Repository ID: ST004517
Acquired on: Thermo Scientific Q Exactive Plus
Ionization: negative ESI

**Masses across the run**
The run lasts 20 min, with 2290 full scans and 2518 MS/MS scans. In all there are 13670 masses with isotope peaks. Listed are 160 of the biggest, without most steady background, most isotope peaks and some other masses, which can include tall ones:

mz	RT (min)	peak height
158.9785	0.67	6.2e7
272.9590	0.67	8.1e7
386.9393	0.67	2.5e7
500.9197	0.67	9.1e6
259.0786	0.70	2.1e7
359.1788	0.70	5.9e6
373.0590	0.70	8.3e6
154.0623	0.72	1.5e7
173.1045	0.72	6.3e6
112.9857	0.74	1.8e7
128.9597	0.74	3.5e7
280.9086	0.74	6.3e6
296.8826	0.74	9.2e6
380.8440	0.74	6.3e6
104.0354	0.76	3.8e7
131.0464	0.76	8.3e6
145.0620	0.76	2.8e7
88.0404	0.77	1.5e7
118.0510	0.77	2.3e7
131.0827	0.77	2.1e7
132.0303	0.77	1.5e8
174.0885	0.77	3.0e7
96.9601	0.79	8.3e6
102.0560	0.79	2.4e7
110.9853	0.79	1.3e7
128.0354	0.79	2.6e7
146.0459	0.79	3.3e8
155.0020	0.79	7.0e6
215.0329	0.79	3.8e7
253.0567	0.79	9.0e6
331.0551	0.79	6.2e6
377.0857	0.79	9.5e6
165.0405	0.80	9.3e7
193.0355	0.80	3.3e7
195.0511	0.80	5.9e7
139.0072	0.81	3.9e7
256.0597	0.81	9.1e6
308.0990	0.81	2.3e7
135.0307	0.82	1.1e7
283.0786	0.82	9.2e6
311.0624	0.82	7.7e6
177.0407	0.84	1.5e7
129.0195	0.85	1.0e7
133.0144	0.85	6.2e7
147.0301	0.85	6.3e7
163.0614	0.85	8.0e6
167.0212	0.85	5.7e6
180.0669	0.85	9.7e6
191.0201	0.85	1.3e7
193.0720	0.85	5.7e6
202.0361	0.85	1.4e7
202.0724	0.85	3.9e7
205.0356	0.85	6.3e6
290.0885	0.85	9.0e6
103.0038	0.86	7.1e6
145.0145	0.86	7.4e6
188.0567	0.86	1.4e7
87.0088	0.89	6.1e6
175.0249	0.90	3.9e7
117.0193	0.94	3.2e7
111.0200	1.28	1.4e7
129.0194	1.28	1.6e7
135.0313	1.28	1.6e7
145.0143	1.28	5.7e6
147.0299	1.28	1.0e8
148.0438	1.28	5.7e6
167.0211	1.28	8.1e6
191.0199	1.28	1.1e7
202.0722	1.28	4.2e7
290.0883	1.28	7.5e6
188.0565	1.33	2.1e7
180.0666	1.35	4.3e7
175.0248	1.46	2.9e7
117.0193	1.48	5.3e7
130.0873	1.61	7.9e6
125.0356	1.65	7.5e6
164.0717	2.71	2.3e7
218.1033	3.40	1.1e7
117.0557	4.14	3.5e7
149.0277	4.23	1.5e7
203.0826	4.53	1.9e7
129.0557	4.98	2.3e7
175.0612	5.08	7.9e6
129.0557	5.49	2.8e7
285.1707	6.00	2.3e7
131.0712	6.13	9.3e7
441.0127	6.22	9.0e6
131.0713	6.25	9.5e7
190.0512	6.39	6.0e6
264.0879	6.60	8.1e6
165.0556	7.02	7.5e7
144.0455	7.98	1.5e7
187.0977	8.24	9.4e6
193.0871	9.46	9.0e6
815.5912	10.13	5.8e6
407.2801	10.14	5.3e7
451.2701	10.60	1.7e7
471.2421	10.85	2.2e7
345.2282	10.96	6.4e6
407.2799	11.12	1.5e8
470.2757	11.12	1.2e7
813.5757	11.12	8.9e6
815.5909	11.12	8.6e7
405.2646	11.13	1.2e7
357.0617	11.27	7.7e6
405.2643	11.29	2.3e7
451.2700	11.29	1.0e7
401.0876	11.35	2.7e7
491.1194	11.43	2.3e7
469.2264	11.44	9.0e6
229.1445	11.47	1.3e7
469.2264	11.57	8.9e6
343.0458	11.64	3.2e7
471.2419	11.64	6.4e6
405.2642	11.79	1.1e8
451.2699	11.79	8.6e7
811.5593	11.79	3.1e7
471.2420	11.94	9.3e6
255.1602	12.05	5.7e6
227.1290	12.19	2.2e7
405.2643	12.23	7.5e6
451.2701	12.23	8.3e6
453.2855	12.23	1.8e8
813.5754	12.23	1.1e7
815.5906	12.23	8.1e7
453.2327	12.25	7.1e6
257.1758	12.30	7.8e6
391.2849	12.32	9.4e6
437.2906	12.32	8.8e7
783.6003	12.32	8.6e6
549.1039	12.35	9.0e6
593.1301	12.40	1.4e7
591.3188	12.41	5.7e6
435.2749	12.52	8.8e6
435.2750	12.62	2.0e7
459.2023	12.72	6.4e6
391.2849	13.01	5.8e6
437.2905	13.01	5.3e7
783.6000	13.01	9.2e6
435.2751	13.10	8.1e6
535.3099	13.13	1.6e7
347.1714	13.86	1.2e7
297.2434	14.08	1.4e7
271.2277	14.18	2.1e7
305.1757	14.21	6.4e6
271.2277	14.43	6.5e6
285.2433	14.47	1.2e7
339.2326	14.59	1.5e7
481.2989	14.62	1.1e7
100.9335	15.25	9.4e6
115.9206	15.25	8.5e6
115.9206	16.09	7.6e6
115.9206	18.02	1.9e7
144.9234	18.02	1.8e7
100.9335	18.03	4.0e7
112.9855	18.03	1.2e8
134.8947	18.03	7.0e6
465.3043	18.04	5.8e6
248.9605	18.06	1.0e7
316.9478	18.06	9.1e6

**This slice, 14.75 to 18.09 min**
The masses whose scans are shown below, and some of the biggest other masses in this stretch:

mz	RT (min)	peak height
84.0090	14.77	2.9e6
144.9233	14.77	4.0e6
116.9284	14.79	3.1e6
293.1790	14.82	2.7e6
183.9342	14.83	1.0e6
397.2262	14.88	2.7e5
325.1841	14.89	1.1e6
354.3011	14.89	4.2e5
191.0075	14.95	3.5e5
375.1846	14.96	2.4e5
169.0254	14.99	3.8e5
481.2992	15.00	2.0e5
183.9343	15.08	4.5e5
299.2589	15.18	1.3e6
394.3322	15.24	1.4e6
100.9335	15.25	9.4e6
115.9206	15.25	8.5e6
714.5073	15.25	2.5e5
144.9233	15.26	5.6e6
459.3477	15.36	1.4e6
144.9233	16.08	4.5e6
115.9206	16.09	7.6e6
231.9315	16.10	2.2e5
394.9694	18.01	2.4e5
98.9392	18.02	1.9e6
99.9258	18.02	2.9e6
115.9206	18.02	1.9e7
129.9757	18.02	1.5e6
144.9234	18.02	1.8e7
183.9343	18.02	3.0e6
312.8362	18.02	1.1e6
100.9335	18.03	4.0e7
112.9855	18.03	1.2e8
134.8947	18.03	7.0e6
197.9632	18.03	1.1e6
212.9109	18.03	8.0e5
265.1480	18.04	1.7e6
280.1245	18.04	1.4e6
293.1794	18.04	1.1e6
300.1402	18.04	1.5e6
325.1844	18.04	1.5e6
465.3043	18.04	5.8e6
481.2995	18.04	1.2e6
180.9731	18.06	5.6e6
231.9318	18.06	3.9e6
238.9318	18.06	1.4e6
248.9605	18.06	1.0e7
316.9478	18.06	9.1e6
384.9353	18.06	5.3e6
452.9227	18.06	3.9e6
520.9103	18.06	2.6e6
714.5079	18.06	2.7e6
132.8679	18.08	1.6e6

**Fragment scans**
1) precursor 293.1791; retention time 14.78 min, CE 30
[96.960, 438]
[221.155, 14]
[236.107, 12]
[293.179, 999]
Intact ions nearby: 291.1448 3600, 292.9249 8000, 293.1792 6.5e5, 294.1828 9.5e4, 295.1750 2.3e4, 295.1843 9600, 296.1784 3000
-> Likely formula C14H30O4S ([M-H]-, ion C14H29O4S-). Estimated probability 0.98.
Fragment ions:
293.179 precursor
96.960 HO4S-

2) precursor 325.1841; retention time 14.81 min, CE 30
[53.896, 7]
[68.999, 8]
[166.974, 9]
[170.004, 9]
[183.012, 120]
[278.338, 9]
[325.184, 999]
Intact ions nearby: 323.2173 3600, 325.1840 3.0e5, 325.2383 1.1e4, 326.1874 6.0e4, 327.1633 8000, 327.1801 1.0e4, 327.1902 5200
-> Tentatively Dodecylbenzenesulfonic acid, CCCCCCCCCCCCc1ccc(S(=O)(=O)O)cc1 or a related isomer (C18H30O3S, [M-H]-). Estimated probability 0.61. Likely class: Benzene and substituted derivatives.
Fragment ions:
325.184 precursor
183.012 C8H7O3S-

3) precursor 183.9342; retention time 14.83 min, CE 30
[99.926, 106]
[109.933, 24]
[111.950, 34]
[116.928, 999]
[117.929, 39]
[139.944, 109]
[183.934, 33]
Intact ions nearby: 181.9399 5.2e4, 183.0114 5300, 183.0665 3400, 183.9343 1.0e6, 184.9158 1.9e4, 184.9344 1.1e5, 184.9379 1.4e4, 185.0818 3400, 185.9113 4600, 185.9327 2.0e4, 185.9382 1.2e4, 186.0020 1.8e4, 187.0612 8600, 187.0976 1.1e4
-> Reads as inorganic or metal-containing ion. Estimated probability 0.80.

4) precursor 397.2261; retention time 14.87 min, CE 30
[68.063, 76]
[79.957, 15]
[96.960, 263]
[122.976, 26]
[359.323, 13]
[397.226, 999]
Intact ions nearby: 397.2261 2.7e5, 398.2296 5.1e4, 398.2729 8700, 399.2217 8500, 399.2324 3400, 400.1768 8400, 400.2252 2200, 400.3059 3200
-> Best ion formula, uncertain: C18H37O7S-. This scan alone may not settle the call. Estimated probability 0.86.
Structure candidates for C18H38O7S [M-H]-, most likely first:
2-[2-(2-dodecoxyethoxy)ethoxy]ethyl hydrogen sulfate, CCCCCCCCCCCCOCCOCCOCCOS(=O)(=O)O, p=0.38
9,10,18-trihydroxyoctadecan-8-yl hydrogen sulfate, CCCCCCCC(OS(=O)(=O)O)C(O)C(O)CCCCCCCCO, p=0.03
not listed, p=0.59
Fragment ions:
397.226 precursor
122.976 C2H3O4S-
96.960 HO4S-

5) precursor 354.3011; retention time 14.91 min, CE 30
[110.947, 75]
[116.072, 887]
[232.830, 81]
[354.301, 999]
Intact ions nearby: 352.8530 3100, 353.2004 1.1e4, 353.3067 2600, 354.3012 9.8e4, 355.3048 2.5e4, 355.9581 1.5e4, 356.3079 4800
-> Likely formula C21H41NO3 ([M-H]-, ion C21H40NO3-). Estimated probability 0.71.
Structure candidates for C21H41NO3 [M-H]-, most likely first:
N-Palmitoyl valine, CCCCCCCCCCCCCCCC(=O)NC(C(=O)O)C(C)C, p=0.28
2-amino-3-hydroxy-2-propyloctadec-4-enoic acid, CCCCCCCCCCCCCC=CC(O)C(N)(CCC)C(=O)O, p=0.05
not listed, p=0.67
Fragment ions:
354.301 precursor
116.072 C5H10NO2-

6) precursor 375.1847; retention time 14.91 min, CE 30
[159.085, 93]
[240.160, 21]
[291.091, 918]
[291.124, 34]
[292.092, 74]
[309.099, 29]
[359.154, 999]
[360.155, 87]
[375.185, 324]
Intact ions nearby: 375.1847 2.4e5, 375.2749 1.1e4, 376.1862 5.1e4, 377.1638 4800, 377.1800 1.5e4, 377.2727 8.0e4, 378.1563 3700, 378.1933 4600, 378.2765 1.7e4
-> Ranked ion formulas (unconfirmed): C20H28N2O3P- 0.60. If right, neutral C20H29N2O3P, [M-H]-. If C20H28N2O3P-: fragment formulas: 359.154 C19H24N2O3P-, 291.091 C14H16N2O3P-.

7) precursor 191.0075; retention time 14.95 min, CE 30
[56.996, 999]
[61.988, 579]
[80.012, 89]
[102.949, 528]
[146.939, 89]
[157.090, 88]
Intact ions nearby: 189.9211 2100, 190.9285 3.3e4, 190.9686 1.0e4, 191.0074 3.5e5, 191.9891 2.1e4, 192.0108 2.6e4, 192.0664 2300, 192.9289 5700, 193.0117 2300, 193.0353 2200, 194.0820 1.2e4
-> Best ion formula, uncertain: C6H4N2NaO4-. Another ion of the same compound would help confirm this.

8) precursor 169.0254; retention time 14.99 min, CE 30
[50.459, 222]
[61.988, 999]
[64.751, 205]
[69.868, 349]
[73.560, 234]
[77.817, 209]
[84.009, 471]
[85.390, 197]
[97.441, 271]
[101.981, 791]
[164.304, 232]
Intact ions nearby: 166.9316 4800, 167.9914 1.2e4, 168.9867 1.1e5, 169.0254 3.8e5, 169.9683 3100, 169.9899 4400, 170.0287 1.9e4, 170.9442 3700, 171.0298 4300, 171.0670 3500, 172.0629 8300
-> Best ion formula, uncertain: C6H5N2O4-. Much of the strong signal is not assigned to this ion.

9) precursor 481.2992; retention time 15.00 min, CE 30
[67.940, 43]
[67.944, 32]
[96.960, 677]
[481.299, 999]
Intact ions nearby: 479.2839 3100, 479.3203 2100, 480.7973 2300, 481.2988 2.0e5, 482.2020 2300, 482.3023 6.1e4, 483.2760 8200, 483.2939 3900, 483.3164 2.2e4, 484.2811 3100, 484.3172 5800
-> Likely formula C27H46O5S ([M-H]-, ion C27H45O5S-). Estimated probability 0.74. Likely class: Steroids and steroid derivatives.
Structure candidates for C27H46O5S [M-H]-, most likely first:
larsucosterol, CC(CCCC(C)(C)O)C1CCC2C3CC=C4CC(OS(=O)(=O)O)CCC4(C)C3CCC12C, p=0.16
hydroxycholesterol 24-sulfate, CC(C)C(CCC(C)C1CCC2C3CC=C4CC(O)CCC4(C)C3CCC12C)OS(=O)(=O)O, p=0.06
hydroxycholesterol 3-sulfate, CC(C)C(O)CCC(C)C1CCC2C3CC=C4CC(OS(=O)(=O)O)CCC4(C)C3CCC12C, p=0.06
not listed, p=0.72
Fragment ions:
481.299 precursor
96.960 HO4S-

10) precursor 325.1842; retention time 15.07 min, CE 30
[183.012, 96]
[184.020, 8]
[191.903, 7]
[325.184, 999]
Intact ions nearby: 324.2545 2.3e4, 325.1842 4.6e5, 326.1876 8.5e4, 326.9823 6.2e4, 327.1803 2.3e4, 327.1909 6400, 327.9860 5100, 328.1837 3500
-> Tentatively Dodecylbenzenesulfonic acid, CCCCCCCCCCCCc1ccc(S(=O)(=O)O)cc1 or a related isomer (C18H30O3S, [M-H]-). Estimated probability 0.52. Likely class: Benzene and substituted derivatives.
Structure candidates for C18H30O3S [M-H]-, most likely first:
Dodecylbenzenesulfonic acid, CCCCCCCCCCCCc1ccc(S(=O)(=O)O)cc1, p=0.36
4-dodecan-3-ylbenzenesulfonic acid, CCCCCCCCCC(CC)c1ccc(S(=O)(=O)O)cc1, p=0.06
not listed, p=0.58
Fragment ions:
325.184 precursor
183.012 C8H7O3S-

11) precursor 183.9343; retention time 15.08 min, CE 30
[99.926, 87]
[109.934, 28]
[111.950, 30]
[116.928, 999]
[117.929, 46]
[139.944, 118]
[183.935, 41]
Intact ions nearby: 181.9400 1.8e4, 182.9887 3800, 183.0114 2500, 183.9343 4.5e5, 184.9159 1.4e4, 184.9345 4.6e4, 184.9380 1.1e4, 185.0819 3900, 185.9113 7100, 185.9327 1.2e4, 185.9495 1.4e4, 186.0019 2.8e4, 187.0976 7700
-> Reads as inorganic or metal-containing ion. Estimated probability 0.80.

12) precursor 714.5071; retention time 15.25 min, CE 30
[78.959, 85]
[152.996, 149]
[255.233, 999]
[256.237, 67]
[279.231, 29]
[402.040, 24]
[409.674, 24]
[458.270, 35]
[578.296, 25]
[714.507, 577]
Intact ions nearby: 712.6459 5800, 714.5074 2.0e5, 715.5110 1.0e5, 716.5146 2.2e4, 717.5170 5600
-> Likely formula C39H74NO8P ([M-H]-, ion C39H73NO8P-). Estimated probability 0.99. Likely class: Glycerophospholipids.
Structure candidates for C39H74NO8P [M-H]-, most likely first:
LNAPE 16:0/N-18:2, CCCCCC=CCC=CCCCCCCCC(=O)NCCOP(=O)(O)OCC(O)COC(=O)CCCCCCCCCCCCCCC, p=0.17
CCCC=CCC=CCCCCCCCC(=O)NCCOP(=O)(O)OCC(O)COC(=O)CCCCCCCCCCCCCCCCC, p=0.04
CCCCC=CCC=CCCCCCCCC(=O)NCCOP(=O)(O)OCC(O)COC(=O)CCCCCCCCCCCCCCCC, p=0.04
CCCCCCC=CCC=CCCCCCCCC(=O)NCCOP(=O)(O)OCC(O)COC(=O)CCCCCCCCCCCCCC, p=0.04
not listed, p=0.71
Fragment ions:
714.507 precursor
255.233 C16H31O2-
152.996 C3H6O5P-
78.959 O3P-

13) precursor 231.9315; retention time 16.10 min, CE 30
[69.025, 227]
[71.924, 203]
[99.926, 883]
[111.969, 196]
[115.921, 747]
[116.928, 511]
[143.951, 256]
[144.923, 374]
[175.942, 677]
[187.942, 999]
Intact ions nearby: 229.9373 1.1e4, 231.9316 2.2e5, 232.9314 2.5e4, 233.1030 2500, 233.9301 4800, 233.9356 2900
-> Reads as inorganic or metal-containing ion. Estimated probability 0.80.

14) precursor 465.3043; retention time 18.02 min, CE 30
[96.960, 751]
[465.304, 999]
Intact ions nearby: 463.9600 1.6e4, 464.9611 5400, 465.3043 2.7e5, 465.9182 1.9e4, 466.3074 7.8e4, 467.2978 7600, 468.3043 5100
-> Likely cholesterol sulfate, CC(C)CCCC(C)C1CCC2C3CC=C4CC(OS(=O)(=O)O)CCC4(C)C3CCC12C or a close isomer (C27H46O4S, [M-H]-). Estimated probability 0.70.
Structure candidates for C27H46O4S [M-H]-, most likely first:
cholesterol sulfate, CC(C)CCCC(C)C1CCC2C3CC=C4CC(OS(=O)(=O)O)CCC4(C)C3CCC12C, p=0.48
CC(CCC(C)(C)C)C1CCC2C3CC=C4CC(OS(=O)(=O)O)CCC4(C)C3CCC12C, p=0.06
CC(C)CCCC(C)C1CC2C3CC=C4CC(OS(=O)(=O)O)CCC4(C)C3CCC2(C)C1, p=0.04
5a-cholest-7-en-3b-ol sulfate, CC(C)CCCC(C)C1CCC2C3=CCC4CC(OS(=O)(=O)O)CCC4(C)C3CCC21C, p=0.04
not listed, p=0.38
Fragment ions:
465.304 precursor
96.960 HO4S-

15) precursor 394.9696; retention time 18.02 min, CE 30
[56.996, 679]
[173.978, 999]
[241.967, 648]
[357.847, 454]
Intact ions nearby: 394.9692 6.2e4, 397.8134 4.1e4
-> Reads as inorganic or metal-containing ion. Estimated probability 0.65.

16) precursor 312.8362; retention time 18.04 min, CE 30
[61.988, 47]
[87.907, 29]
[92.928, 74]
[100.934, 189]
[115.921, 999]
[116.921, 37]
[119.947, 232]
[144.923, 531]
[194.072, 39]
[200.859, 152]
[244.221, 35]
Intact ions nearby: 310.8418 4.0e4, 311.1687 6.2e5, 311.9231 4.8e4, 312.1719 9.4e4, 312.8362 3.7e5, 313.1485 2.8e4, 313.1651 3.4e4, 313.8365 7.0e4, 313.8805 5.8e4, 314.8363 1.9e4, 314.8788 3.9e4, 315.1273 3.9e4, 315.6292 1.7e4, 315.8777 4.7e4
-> Reads as inorganic or metal-containing ion. Estimated probability 0.80.

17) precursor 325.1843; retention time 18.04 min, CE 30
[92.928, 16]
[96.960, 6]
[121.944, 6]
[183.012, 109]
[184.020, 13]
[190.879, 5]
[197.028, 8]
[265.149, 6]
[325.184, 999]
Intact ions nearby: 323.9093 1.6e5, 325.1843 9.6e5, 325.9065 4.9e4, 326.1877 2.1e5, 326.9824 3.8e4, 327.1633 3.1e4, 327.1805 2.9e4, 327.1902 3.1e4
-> Likely formula C18H30O3S ([M-H]-, ion C18H29O3S-). Estimated probability 0.88.
Structure candidates for C18H30O3S [M-H]-, most likely first:
4-dodecan-3-ylbenzenesulfonic acid, CCCCCCCCCC(CC)c1ccc(S(=O)(=O)O)cc1, p=0.14
4-dodecan-2-ylbenzenesulfonic acid, CCCCCCCCCCC(C)c1ccc(S(=O)(=O)O)cc1, p=0.10
Dodecylbenzenesulfonic acid, CCCCCCCCCCCCc1ccc(S(=O)(=O)O)cc1, p=0.08
4-dodecan-6-ylbenzenesulfonic acid, CCCCCCC(CCCCC)c1ccc(S(=O)(=O)O)cc1, p=0.06
4-dodecan-5-ylbenzenesulfonic acid, CCCCCCCC(CCCC)c1ccc(S(=O)(=O)O)cc1, p=0.05
not listed, p=0.57
Fragment ions:
325.184 precursor
197.028 C9H9O3S-
184.020 C8H8O3S-•
183.012 C8H7O3S-

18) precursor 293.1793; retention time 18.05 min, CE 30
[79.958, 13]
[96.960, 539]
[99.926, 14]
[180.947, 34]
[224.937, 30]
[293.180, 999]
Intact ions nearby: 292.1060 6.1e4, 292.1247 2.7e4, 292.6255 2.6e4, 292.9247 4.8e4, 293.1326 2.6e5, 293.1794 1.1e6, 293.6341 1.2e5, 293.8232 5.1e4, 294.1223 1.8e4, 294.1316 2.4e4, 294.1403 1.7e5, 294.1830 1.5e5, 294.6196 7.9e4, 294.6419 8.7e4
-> Tentatively Myristyl sulfate, CCCCCCCCCCCCCCOS(=O)(=O)O or a related isomer (C14H30O4S, [M-H]-). Estimated probability 0.65. Likely class: Organic sulfuric acids and derivatives. This scan alone may not settle the call.
Fragment ions:
293.180 precursor
96.960 HO4S-

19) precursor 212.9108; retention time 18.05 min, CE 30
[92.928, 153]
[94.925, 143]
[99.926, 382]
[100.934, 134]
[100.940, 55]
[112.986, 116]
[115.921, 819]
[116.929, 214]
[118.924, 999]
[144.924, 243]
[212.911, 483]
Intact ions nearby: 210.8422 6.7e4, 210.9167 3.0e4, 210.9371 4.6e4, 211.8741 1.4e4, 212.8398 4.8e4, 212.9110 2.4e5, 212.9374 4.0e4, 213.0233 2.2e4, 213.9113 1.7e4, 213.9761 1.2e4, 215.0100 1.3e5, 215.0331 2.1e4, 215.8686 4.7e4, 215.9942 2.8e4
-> Reads as inorganic or metal-containing ion. Estimated probability 0.80.

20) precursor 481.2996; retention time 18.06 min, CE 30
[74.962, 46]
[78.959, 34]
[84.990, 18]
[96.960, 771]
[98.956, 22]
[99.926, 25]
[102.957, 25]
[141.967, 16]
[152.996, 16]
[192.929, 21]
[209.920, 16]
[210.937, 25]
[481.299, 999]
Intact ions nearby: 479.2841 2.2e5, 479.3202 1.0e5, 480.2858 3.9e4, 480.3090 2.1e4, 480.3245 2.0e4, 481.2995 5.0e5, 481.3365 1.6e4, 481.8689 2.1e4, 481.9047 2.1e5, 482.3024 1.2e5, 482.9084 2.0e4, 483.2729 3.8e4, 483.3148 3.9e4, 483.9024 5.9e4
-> Likely formula C27H46O5S ([M-H]-, ion C27H45O5S-). Estimated probability 0.86. Likely class: Steroids and steroid derivatives. This scan alone may not settle the call.
Structure candidates for C27H46O5S [M-H]-, most likely first:
larsucosterol, CC(CCCC(C)(C)O)C1CCC2C3CC=C4CC(OS(=O)(=O)O)CCC4(C)C3CCC12C, p=0.39
hydroxycholesterol 24-sulfate, CC(C)C(CCC(C)C1CCC2C3CC=C4CC(O)CCC4(C)C3CCC12C)OS(=O)(=O)O, p=0.08
hydroxycholesterol 3-sulfate, CC(C)C(O)CCC(C)C1CCC2C3CC=C4CC(OS(=O)(=O)O)CCC4(C)C3CCC12C, p=0.06
26-hydroxycholesterol 3-sulfate, CC(CO)CCCC(C)C1CCC2C3CC=C4CC(OS(=O)(=O)O)CCC4(C)C3CCC12C, p=0.03
CC(C)CCCC(C)C1CCC2C3CC4OC45CC(OS(=O)(=O)O)CCC5(C)C3CCC12C, p=0.03
not listed, p=0.41
Fragment ions:
481.299 precursor
96.960 HO4S-

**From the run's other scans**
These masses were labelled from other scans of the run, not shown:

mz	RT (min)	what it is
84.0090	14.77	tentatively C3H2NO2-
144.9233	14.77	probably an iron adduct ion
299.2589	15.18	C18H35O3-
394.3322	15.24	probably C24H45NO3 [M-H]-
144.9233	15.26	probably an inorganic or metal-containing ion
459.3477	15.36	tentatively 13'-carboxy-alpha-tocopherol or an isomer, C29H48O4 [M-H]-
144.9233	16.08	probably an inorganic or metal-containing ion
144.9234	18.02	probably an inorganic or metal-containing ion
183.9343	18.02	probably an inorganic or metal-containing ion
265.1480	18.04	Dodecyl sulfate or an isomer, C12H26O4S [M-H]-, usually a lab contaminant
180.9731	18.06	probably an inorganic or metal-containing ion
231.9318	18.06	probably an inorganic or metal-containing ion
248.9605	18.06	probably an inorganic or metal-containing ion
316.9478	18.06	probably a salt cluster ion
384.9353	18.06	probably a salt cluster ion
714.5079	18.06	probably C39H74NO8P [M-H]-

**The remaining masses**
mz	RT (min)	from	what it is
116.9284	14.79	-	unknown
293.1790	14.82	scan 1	probably C14H30O4S [M-H]-
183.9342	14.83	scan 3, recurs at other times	probably an inorganic or metal-containing ion (perhaps background, or a peak's tail)
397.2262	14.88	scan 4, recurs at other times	tentatively C18H37O7S- (perhaps background, or a peak's tail)
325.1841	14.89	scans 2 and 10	tentatively Dodecylbenzenesulfonic acid or an isomer, C18H30O3S [M-H]-, usually a lab contaminant
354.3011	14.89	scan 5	probably C21H41NO3 [M-H]-
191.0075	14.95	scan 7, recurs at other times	tentatively C6H4N2NaO4- (perhaps background, or a peak's tail)
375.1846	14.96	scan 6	unknown
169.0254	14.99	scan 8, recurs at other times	tentatively C6H5N2O4- (the spectrum may be mixed) (perhaps background, or a peak's tail)
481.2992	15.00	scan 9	probably C27H46O5S [M-H]-
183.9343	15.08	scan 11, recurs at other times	probably an inorganic or metal-containing ion (perhaps background, or a peak's tail)
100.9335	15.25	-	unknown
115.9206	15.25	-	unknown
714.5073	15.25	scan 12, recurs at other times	probably C39H74NO8P [M-H]- (perhaps background, or a peak's tail)
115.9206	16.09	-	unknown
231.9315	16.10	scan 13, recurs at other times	probably an inorganic or metal-containing ion (perhaps background, or a peak's tail)
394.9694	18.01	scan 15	probably an inorganic or metal-containing ion
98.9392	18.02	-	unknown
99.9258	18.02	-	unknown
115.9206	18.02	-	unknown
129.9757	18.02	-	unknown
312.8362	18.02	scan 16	probably an inorganic or metal-containing ion
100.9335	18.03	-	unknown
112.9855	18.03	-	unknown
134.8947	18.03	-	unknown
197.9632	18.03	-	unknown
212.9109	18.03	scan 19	probably an inorganic or metal-containing ion
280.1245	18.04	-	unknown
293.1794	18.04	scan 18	tentatively Myristyl sulfate or an isomer, C14H30O4S [M-H]-, usually a lab contaminant
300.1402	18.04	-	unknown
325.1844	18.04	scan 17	probably C18H30O3S [M-H]-
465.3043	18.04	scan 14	likely cholesterol sulfate or an isomer, C27H46O4S [M-H]-
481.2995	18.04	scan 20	probably C27H46O5S [M-H]-
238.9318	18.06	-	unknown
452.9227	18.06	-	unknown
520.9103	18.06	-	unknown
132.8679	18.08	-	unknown